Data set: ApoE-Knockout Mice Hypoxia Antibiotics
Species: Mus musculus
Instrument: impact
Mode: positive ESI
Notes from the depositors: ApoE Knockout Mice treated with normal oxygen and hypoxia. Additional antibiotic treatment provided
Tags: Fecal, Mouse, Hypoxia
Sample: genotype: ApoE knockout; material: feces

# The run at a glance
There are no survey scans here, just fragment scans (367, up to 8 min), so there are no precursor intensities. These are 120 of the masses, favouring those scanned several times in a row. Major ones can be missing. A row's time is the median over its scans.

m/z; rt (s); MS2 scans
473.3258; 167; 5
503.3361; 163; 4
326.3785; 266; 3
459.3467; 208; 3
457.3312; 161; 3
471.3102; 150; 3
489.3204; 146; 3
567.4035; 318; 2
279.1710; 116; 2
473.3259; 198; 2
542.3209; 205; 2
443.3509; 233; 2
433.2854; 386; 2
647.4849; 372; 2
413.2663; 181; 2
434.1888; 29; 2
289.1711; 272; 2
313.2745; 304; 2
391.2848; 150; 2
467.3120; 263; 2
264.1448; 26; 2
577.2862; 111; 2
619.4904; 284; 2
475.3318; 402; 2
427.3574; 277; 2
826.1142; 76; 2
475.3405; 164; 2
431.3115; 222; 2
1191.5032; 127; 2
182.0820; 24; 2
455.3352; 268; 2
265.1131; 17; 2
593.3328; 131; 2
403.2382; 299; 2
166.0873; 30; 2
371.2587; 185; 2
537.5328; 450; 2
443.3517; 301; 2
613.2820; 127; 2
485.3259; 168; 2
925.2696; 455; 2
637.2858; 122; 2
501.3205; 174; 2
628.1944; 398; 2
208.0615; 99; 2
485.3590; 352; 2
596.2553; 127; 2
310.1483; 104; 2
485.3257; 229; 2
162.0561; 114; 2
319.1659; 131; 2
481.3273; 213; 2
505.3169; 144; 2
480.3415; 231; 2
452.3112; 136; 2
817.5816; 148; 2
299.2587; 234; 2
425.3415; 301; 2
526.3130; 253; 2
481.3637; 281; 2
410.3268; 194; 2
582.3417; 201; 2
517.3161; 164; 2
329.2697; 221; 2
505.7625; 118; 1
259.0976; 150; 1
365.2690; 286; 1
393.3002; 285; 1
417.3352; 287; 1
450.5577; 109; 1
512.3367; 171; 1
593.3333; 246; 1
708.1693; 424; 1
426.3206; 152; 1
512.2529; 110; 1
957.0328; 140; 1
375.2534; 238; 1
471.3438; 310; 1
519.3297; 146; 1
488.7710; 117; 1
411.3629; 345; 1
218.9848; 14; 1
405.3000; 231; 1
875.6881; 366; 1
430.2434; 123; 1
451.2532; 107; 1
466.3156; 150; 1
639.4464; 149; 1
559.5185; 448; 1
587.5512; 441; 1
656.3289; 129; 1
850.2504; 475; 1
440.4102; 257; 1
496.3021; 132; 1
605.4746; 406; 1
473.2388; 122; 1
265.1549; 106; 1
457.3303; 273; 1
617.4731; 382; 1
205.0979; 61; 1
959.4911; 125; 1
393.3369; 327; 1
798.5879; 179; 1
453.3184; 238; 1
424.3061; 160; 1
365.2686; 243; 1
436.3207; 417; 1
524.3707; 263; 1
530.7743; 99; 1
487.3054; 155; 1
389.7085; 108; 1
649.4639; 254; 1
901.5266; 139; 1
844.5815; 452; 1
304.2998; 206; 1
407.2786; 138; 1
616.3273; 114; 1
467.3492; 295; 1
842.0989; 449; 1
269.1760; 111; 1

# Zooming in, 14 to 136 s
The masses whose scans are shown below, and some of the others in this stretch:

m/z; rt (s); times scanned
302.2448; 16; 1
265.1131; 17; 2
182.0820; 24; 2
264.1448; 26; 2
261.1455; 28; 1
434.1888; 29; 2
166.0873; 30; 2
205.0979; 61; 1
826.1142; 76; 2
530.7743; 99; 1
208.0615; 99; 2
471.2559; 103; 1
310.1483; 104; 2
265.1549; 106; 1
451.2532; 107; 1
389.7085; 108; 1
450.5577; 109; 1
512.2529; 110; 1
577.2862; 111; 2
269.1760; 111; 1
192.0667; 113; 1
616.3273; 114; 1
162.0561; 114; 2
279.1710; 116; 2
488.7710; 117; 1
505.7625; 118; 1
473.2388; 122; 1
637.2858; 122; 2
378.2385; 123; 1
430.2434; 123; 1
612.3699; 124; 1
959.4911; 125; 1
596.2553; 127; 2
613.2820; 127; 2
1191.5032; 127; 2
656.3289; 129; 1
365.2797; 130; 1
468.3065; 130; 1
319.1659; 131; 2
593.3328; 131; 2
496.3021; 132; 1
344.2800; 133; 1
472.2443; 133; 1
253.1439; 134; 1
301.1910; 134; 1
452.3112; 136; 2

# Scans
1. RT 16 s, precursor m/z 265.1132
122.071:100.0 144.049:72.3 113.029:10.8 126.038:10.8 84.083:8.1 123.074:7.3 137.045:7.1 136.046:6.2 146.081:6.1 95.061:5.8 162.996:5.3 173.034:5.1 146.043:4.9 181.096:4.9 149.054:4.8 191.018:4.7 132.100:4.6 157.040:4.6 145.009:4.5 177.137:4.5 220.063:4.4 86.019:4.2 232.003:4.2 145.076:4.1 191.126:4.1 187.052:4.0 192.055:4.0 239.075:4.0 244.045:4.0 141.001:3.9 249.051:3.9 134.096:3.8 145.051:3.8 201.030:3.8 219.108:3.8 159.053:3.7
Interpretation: The ion is C12H17N4OS+. Estimated probability 0.98. Likely class: Diazines.
Assigned peaks:
- 95.061: C5H7N2+ loss of C7H10N2OS
- 122.071: C6H8N3+ loss of C6H9NOS
- 126.038: C6H8NS+ loss of C6H9N3O
- 137.045: C5H5N4O+ loss of C7H12S
- 144.049: C6H10NOS+ loss of C6H7N3
- 145.076: C9H9N2+ loss of C3H8N2OS
- 157.040: C9H5N2O+

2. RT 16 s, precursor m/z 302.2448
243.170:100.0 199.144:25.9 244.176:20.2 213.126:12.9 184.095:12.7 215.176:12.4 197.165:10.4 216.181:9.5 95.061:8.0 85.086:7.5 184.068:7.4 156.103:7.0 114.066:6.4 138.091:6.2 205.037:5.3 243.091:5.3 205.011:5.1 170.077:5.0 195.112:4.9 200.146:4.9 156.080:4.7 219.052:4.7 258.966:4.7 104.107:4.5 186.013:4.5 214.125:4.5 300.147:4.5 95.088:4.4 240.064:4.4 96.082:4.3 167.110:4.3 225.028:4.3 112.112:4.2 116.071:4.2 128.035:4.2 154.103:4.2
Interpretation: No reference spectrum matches. Candidate ion formulas, none certain: C15H32N3O3+, score 0.08. Neutral losses: C3H9N to 243.170. Low-mass fragments fit 156.103 C8H14NO2+, 114.066 C4H8N3O+, 95.061 C5H7N2+.

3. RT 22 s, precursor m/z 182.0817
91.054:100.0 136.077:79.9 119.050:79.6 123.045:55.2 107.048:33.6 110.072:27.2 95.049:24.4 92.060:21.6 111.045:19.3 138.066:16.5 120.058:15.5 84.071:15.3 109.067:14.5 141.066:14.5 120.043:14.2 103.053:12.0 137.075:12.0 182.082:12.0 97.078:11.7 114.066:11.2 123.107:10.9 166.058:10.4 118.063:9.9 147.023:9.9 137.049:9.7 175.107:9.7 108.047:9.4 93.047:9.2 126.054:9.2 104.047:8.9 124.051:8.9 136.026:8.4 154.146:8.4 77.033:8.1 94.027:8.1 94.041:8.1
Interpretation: The ion is C9H12NO3+. Estimated probability 1.00.
Assigned peaks:
- 91.054: C7H7+ loss of C2H5NO3
- 95.049: C6H7O+ loss of C3H5NO2
- 107.048: C7H7O+ loss of C2H5NO2
- 111.045: C6H7O2+ loss of C3H5NO
- 119.050: C8H7O+ loss of CH5NO2
- 120.058: C8H8O+•
- 123.045: C7H7O2+ loss of C2H5NO
- 126.054: C6H8NO2+ loss of C3H4O
- 136.077: C8H10NO+ loss of CH2O2
- 182.082: precursor

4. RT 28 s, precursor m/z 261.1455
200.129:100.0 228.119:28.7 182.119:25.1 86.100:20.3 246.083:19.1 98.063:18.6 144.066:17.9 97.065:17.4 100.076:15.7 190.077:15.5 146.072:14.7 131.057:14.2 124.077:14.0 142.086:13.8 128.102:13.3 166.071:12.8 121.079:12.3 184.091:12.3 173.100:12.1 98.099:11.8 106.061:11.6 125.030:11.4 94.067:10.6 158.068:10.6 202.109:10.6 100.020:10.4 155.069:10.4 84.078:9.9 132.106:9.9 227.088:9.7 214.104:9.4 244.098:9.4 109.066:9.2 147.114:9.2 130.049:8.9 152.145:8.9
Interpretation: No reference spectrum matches. Formula: undetermined. Low-mass fragments fit 144.066 C6H10NO3+, 124.077 C7H10NO+, 94.067 C6H8N+.

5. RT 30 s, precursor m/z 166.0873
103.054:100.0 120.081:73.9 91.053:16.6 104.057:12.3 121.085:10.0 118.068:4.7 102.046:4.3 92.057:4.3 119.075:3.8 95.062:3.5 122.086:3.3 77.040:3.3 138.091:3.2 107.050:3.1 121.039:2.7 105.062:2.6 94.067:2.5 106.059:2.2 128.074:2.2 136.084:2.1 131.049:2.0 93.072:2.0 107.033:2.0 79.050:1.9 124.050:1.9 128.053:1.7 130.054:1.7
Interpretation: Level 3: C9H11NO2 | [M+H]+ | Phenylalanine or isomer | C(N)(Cc1ccccc1)C(=O)O. Compound class: Organic acids and derivatives > Carboxylic acids and derivatives.
Assigned peaks:
- 91.053: C7H7+ loss of C2H5NO2
- 103.054: C8H7+ loss of CH5NO2
- 120.081: C8H10N+ loss of CH2O2

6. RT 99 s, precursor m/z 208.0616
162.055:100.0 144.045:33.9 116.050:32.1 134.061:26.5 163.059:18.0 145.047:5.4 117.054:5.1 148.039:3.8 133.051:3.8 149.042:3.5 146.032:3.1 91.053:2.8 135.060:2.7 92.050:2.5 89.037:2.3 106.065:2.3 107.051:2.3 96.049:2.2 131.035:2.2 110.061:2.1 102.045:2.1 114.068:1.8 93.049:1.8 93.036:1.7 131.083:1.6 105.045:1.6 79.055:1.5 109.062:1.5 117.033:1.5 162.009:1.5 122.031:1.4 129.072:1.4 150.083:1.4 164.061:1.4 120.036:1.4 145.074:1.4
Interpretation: Ion C10H10NO4+, likely [M+H]+ of C10H9NO4; structure open. Estimated probability 0.98. Likely class: Indoles and derivatives.
Ranked candidates for C10H9NO4 [M+H]+:
- 2-(7-hydroxy-2-oxo-1,3-dihydroindol-3-yl)acetic acid, O=C(O)CC1C(=O)Nc2c(O)cccc21 0.14
- 2-(6-hydroxy-2-oxo-1,3-dihydroindol-3-yl)acetic acid, O=C(O)CC1C(=O)Nc2cc(O)ccc21 0.05
- 2-(5-hydroxy-2-oxo-1,3-dihydroindol-3-yl)acetic acid, O=C(O)CC1C(=O)Nc2ccc(O)cc21 (in silico) 0.03
- none of these 0.78
Assigned peaks:
- 116.050: C8H6N+ loss of C2H4O4
- 134.061: C8H8NO+ loss of C2H2O3
- 144.045: C9H6NO+ loss of CH2O2 + H2O
- 162.055: C9H8NO2+ loss of CH2O2

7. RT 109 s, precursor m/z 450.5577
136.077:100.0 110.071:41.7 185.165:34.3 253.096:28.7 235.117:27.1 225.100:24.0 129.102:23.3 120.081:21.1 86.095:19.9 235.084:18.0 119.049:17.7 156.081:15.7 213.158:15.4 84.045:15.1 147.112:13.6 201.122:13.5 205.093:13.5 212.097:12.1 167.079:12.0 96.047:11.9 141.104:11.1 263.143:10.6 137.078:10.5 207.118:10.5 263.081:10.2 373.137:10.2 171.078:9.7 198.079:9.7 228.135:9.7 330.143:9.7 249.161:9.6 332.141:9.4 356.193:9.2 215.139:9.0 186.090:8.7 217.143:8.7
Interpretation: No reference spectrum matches. Formula: undetermined. Low-mass fragments fit 156.081 C11H10N+, 141.104 C7H13N2O+, 136.077 C8H10NO+, 120.081 C8H10N+, 84.045 C4H6NO+.

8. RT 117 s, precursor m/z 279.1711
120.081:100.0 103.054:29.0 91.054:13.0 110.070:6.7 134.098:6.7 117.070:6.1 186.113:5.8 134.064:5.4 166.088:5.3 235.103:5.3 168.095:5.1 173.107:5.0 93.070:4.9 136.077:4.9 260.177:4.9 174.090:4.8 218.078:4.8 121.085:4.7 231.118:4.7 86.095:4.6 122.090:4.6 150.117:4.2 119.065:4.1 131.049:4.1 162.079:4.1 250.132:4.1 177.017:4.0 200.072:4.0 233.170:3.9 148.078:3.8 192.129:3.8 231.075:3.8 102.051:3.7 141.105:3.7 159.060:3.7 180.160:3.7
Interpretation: Ion C15H23N2O3+, likely [M+H]+ of C15H22N2O3; structure open. Estimated probability 0.99. Likely class: Carboxylic acids and derivatives.
Ranked candidates for C15H22N2O3 [M+H]+:
- Phenylalanylisoleucine, CCC(C)C(NC(=O)C(N)Cc1ccccc1)C(=O)O 0.08
- H-Phe-Leu-OH, CC(C)CC(NC(=O)C(N)Cc1ccccc1)C(=O)O 0.08
- H-Leu-Phe-OH, CC(C)CC(N)C(=O)NC(Cc1ccccc1)C(=O)O 0.05
- none of these 0.79
Assigned peaks:
- 91.054: C7H7+ loss of C8H16N2O3
- 93.070: C7H9+ loss of C8H14N2O3
- 103.054: C8H7+ loss of C7H16N2O3
- 117.070: C9H9+ loss of C6H14N2O3
- 120.081: C8H10N+ loss of C7H13NO3
- 131.049: C9H7O+ loss of C6H16N2O2
- 136.077: C8H10NO+ loss of C7H13NO2
- 166.088: C9H12NO2+ loss of C6H11NO
- 173.107: C11H13N2+ loss of C4H10O3
- 186.113: C9H16NO3+ loss of C6H7N

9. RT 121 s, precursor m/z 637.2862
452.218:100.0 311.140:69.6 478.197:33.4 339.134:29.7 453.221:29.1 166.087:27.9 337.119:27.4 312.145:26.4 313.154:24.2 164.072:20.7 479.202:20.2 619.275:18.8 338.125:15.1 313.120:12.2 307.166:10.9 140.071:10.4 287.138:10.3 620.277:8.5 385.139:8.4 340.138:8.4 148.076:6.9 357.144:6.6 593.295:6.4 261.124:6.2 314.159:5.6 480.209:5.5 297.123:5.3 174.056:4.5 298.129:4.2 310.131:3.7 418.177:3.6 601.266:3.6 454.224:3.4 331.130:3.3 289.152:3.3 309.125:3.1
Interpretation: Ion C33H41N4O9+, likely [M+H]+ of C33H40N4O9; structure open. Estimated probability 0.94.
Ranked candidates for C33H40N4O9 [M+H]+:
- CC1=C(CCC(=O)O)C(=Cc2[nH]c(CC3NC(=O)C(C(O)CO)=C3C)c(C)c2CCC(=O)O)N=C1C=C1NC(=O)C(C)=C1CCO (in silico) 0.06
- Cc1c(C=O)[nH]c(Cc2[nH]c3c(c2C)C(=O)C(C(=O)O)C3c2[nH]c(CC3NC(=O)C(CO)C3C)c(C)c2CCC(=O)O)c1CCO (in silico) 0.04
- none of these 0.90
Assigned peaks:
- 140.071: C7H10NO2+
- 148.076: C9H10NO+
- 164.072: C9H10NO2+
- 166.087: C9H12NO2+
- 174.056: C10H8NO2+
- 261.124: C14H17N2O3+
- 287.138: C16H19N2O3+
- 297.123: C17H17N2O3+
- 298.129: C14H20NO6+
- 307.166: C16H23N2O4+
- 311.140: C18H19N2O3+
- 313.120: C17H17N2O4+
- 313.154: C18H21N2O3+
- 337.119: C19H17N2O4+
- 338.125: C16H20NO7+
- 339.134: C19H19N2O4+
- 357.144: C19H21N2O5+
- 385.139: C20H21N2O6+
- 452.218: C25H30N3O5+ loss of C8H11NO4
- 478.197: C26H28N3O6+ loss of C7H13NO3
- 479.202: C23H31N2O9+ loss of C10H10N2
- 593.295: C32H41N4O7+ loss of CO2
- 619.275: C33H39N4O8+ loss of H2O

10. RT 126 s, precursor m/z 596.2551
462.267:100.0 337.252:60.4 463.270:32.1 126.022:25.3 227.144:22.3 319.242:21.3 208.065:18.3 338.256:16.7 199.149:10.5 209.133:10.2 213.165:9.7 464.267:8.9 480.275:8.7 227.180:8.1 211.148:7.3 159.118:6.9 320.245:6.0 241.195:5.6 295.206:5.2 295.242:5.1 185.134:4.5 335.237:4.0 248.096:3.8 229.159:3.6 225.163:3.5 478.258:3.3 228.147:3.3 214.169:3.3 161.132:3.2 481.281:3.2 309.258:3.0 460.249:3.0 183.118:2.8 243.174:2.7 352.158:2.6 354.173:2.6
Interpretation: Tentatively 3-Sulfocholyltaurine, CC(CCC(=O)NCCS(=O)(=O)O)C1CCC2C3C(O)CC4CC(OS(=O)(=O)O)CCC4(C)C3CC(O)C12C or a related isomer (C26H45NO10S2, [M+H]+). Estimated probability 0.53. Likely class: Steroids and steroid derivatives.
Ranked candidates for C26H45NO10S2 [M+H]+:
- 3-Sulfocholyltaurine, CC(CCC(=O)NCCS(=O)(=O)O)C1CCC2C3C(O)CC4CC(OS(=O)(=O)O)CCC4(C)C3CC(O)C12C 0.40
- CC(CCC(=O)NCCS(=O)(=O)O)C1CCC2C3C(OS(=O)(=O)O)CC4CC(O)CCC4(C)C3CC(O)C12C 0.13
- CC(CCC(=O)NCCS(=O)(=O)O)C1CCC2C3C(OS(=O)(=O)O)C(O)C4CC(O)CCC4(C)C3CCC12C 0.06
- none of these 0.41
Assigned peaks:
- 126.022: C2H8NO3S+
- 159.118: C12H15+
- 185.134: C14H17+
- 199.149: C15H19+
- 208.065: C7H14NO4S+
- 209.133: C16H17+
- 211.148: C16H19+
- 213.165: C16H21+
- 227.144: C16H19O+
- 227.180: C17H23+
- 241.195: C18H25+
- 295.206: C21H27O+
- 295.242: C22H31+
- 319.242: C24H31+
- 335.237: C24H31O+
- 337.252: C24H33O+

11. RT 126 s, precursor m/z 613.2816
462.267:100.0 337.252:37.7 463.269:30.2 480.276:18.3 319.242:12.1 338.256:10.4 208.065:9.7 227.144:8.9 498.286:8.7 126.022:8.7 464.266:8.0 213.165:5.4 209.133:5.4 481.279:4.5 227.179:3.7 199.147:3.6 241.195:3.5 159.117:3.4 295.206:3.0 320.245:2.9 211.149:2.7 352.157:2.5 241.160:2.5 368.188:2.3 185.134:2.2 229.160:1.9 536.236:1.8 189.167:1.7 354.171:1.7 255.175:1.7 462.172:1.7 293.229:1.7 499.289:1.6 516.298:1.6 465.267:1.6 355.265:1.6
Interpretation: Elutes with scan 10, and together they fit one molecule, C26H45NO10S2, as [M+H]+ there and [M+NH4]+ here. Tentatively 3-Sulfocholyltaurine, CC(CCC(=O)NCCS(=O)(=O)O)C1CCC2C3C(O)CC4CC(OS(=O)(=O)O)CCC4(C)C3CC(O)C12C or a related isomer (C26H45NO10S2, [M+NH4]+). Estimated probability 0.52. Likely class: Steroids and steroid derivatives.
Ranked candidates for C26H45NO10S2 [M+NH4]+:
- 3-Sulfocholyltaurine, CC(CCC(=O)NCCS(=O)(=O)O)C1CCC2C3C(O)CC4CC(OS(=O)(=O)O)CCC4(C)C3CC(O)C12C 0.28
- CC(CCC(=O)NCCS(=O)(=O)O)C1CCC2C3C(OS(=O)(=O)O)CC4CC(O)CCC4(C)C3CC(O)C12C 0.14
- CC(CCC(=O)NCCS(=O)(=O)O)C1CCC2C3C(O)CC4CC(O)CCC4(C)C3CC(OS(=O)(=O)O)C12C (in silico) 0.03
- none of these 0.55
Assigned peaks:
- 126.022: C2H8NO3S+
- 208.065: C7H14NO4S+
- 213.165: C16H21+
- 227.144: C16H19O+

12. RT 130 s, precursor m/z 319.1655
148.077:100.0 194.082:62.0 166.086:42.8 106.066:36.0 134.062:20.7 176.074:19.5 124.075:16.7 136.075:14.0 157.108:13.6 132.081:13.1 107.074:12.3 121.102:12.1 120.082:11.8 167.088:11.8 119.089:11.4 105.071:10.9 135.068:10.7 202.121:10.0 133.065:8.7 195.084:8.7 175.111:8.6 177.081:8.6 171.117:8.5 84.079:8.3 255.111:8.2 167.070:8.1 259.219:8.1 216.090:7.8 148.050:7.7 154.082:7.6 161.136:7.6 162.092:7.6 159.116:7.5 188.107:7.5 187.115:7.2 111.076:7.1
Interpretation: Ion C17H23N2O4+, likely [M+H]+ of C17H22N2O4; structure open. Estimated probability 0.81.
Assigned peaks:
- 105.071: C8H9+
- 106.066: C7H8N+
- 107.074: C7H9N+•
- 120.082: C8H10N+ loss of C9H13NO4
- 121.102: C9H13+ loss of C8H10N2O4
- 132.081: C9H10N+ loss of C8H13NO4
- 133.065: C9H9O+ loss of C8H14N2O3
- 135.068: C8H9NO+•
- 136.075: C8H10NO+ loss of C9H13NO3
- 148.077: C9H10NO+ loss of C8H13NO3
- 162.092: C10H12NO+ loss of C7H11NO3
- 166.086: C9H12NO2+ loss of C8H11NO2
- 167.070: C9H11O3+ loss of C8H12N2O
- 171.117: C13H15+ loss of C4H8N2O4
- 188.107: C12H14NO+ loss of C5H9NO3
- 194.082: C10H12NO3+ loss of C7H11NO

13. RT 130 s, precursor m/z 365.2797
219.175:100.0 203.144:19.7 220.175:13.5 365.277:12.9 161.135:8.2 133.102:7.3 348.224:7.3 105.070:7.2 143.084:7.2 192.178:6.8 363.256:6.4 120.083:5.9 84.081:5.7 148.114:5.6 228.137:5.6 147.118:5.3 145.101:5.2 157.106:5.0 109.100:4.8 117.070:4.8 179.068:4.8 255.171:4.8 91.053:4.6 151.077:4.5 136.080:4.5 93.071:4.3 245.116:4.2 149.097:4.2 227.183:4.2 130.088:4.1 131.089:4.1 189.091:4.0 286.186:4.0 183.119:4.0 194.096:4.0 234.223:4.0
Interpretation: Ion formula probably C21H37N2O3+. Estimated probability 0.54.
Assigned peaks:
- 84.081: C5H10N+
- 91.053: C7H7+
- 93.071: C7H9+
- 105.070: C8H9+
- 109.100: C8H13+
- 117.070: C9H9+
- 145.101: C11H13+
- 147.118: C11H15+
- 149.097: C10H13O+
- 151.077: C9H11O2+
- 189.091: C12H13O2+
- 203.144: C14H19O+ loss of C7H18N2O2
- 219.175: C15H23O+ loss of C6H14N2O2
- 255.171: C13H23N2O3+ loss of C8H14
- 365.277: precursor

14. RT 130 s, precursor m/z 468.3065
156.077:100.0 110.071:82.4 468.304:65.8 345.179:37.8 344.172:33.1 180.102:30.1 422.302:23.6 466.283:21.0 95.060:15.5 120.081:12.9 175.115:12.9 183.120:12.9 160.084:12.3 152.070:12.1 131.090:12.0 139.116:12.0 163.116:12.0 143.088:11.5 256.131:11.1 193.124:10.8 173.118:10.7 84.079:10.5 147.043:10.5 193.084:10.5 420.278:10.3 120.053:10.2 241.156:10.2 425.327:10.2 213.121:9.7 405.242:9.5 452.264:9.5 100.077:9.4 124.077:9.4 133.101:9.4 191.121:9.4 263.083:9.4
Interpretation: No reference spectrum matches. Formula: undetermined. Neutral losses: CH2O2 to 422.302. Low-mass fragments fit 124.077 C7H10NO+, 120.081 C8H10N+, 110.071 C5H8N3+.

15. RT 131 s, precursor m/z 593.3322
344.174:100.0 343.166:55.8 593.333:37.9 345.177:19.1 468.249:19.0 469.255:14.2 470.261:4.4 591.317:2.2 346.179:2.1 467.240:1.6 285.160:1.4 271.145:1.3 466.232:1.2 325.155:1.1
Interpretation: Ion C33H45N4O6+, likely [M+H]+ of C33H44N4O6; structure open. Estimated probability 0.74. Likely class: Tetrapyrroles and derivatives.
Ranked candidates for C33H44N4O6 [M+H]+:
- CCC1=C(C)C(Cc2[nH]c(C=C3N=C(CC4NC(=O)C(C)C4CC)C(C)=C3CCC(=O)O)c(CCC(=O)O)c2C)NC1=O (in silico) 0.16
- none of these 0.84
Assigned peaks:
- 343.166: C19H23N2O4+
- 344.174: C19H24N2O4+•
- 468.249: C26H34N3O5+ loss of C7H11NO
- 593.333: precursor

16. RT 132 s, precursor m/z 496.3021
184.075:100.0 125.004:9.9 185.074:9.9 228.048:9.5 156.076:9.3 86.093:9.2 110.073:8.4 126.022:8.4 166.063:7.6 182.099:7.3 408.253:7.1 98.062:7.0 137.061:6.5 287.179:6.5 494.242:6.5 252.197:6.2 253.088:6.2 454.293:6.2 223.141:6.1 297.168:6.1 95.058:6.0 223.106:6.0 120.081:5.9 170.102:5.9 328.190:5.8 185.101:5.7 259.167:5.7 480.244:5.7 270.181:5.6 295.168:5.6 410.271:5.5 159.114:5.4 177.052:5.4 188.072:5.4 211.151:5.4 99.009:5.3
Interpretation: Likely the lipid PC 15:0 (C23H46NO8P, [M+H]+). Estimated probability 0.74.
Assigned peaks:
- 99.009: C4H3O3+
- 120.081: C8H10N+
- 137.061: C8H9O2+
- 166.063: C5H13NO3P+
- 184.075: C5H15NO4P+
- 188.072: C11H10NO2+
- 252.197: C15H26NO2+
- 287.179: C15H28O3P+
- 295.168: C13H28O5P+
- 328.190: C13H31NO6P+ loss of C10H16O2
- 408.253: C19H39NO6P+ loss of C4H8O2
- 454.293: C21H45NO7P+ loss of C2H2O

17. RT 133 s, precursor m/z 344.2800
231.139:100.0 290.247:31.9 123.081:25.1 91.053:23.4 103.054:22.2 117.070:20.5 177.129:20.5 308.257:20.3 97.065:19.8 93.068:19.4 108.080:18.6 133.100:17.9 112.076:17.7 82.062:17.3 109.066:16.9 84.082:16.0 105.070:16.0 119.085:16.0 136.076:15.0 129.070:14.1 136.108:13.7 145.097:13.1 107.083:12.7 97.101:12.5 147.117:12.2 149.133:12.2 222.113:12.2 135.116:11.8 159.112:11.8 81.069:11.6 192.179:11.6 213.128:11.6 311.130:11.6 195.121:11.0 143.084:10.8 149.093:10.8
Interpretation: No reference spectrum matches. Formula: undetermined. Low-mass fragments fit 129.070 C10H9+, 119.085 C9H11+, 117.070 C9H9+, 109.066 C7H9O+, 105.070 C8H9+, 97.101 C7H13+, 84.082 C5H10N+.

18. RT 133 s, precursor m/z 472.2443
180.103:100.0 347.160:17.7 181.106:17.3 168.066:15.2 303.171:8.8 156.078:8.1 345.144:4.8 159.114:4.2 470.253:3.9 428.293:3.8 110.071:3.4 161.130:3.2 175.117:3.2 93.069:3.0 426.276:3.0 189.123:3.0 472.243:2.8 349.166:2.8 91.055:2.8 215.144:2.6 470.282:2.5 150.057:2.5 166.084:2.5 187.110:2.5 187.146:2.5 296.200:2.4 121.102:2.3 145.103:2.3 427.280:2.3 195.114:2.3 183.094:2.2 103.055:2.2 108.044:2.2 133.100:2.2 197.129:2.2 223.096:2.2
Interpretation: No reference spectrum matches. Candidate ion formulas, none certain: C25H34N3O6+, score 0.09.

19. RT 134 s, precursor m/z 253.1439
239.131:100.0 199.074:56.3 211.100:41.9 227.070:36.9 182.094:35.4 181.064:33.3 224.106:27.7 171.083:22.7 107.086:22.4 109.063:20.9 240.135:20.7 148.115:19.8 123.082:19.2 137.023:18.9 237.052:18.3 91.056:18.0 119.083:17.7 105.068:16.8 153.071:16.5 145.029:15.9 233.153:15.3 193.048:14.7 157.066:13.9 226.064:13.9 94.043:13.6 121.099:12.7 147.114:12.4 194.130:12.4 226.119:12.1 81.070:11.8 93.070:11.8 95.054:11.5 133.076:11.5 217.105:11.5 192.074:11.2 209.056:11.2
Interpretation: Ion formula probably C14H21O4+. Some main peaks are unassigned, so the spectrum may be mixed.

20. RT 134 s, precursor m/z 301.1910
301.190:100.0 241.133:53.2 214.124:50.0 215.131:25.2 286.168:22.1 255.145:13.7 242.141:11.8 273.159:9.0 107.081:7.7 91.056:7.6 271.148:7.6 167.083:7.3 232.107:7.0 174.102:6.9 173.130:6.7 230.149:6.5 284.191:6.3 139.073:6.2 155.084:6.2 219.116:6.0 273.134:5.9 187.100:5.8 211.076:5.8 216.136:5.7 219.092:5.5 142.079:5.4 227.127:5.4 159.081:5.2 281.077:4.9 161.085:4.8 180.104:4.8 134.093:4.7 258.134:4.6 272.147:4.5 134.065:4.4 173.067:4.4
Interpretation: Ion formula probably C18H25N2O2+. Estimated probability 0.59.
Assigned peaks:
- 142.079: C11H10+•
- 159.081: C11H11O+ loss of C7H14N2O
- 167.083: C8H11N2O2+ loss of C10H14
- 173.130: C8H17N2O2+ loss of C10H8
- 180.104: C10H14NO2+ loss of C8H11N
- 187.100: C12H13NO+•
- 214.124: C14H16NO+ loss of C4H9NO
- 215.131: C14H17NO+•
- 219.116: C17H15+
- 241.133: C15H17N2O+ loss of C3H8O
- 242.141: C15H18N2O+•
- 273.159: C16H21N2O2+ loss of C2H4
- 284.191: C18H24N2O+•
- 286.168: C17H22N2O2+•
- 301.190: precursor

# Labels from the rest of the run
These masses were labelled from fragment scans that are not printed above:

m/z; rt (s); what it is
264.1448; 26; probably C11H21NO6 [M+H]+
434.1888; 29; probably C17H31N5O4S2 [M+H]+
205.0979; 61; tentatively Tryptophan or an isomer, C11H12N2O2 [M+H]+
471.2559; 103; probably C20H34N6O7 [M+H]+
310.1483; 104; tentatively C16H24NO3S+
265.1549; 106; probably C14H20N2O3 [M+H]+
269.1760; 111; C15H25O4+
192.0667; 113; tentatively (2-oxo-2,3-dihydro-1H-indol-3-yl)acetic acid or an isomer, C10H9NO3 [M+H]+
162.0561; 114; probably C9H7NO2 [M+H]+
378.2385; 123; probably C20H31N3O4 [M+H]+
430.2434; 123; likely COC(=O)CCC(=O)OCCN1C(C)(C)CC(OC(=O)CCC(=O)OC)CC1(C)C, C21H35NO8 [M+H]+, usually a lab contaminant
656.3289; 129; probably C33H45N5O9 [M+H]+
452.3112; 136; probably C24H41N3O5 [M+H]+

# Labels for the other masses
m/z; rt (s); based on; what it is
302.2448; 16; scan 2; unknown
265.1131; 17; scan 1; C12H17N4OS+
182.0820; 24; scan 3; C9H12NO3+
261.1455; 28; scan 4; unknown
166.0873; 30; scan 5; tentatively Phenylalanine or an isomer, C9H11NO2 [M+H]+
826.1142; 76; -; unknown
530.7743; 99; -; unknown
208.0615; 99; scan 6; probably C10H9NO4 [M+H]+
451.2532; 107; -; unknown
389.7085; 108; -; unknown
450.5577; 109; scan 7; unknown
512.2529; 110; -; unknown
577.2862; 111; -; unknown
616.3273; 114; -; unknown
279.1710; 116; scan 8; probably C15H22N2O3 [M+H]+
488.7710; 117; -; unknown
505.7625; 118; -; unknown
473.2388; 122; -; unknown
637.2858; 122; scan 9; probably C33H40N4O9 [M+H]+
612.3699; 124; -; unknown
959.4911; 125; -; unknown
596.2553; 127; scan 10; tentatively 3-Sulfocholyltaurine or an isomer, C26H45NO10S2 [M+H]+
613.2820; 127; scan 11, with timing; probably [M+NH4]+ of the molecule that gives 596.2553 (tentatively 3-Sulfocholyltaurine or an isomer)
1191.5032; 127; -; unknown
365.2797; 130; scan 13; tentatively C21H37N2O3+
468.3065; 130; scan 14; unknown
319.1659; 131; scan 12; probably C17H22N2O4 [M+H]+
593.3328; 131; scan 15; probably C33H44N4O6 [M+H]+
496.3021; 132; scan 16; likely PC 15:0, C23H46NO8P [M+H]+
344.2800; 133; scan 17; unknown
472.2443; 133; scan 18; unknown
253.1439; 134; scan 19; tentatively C14H21O4+ (the spectrum may be mixed)
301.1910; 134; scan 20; tentatively C18H25N2O2+

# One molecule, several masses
- At 127 s, 2 masses probably come from one molecule, tentatively 3-Sulfocholyltaurine or an isomer (C26H45NO10S2): 596.2553 [M+H]+ and 613.2820 [M+NH4]+.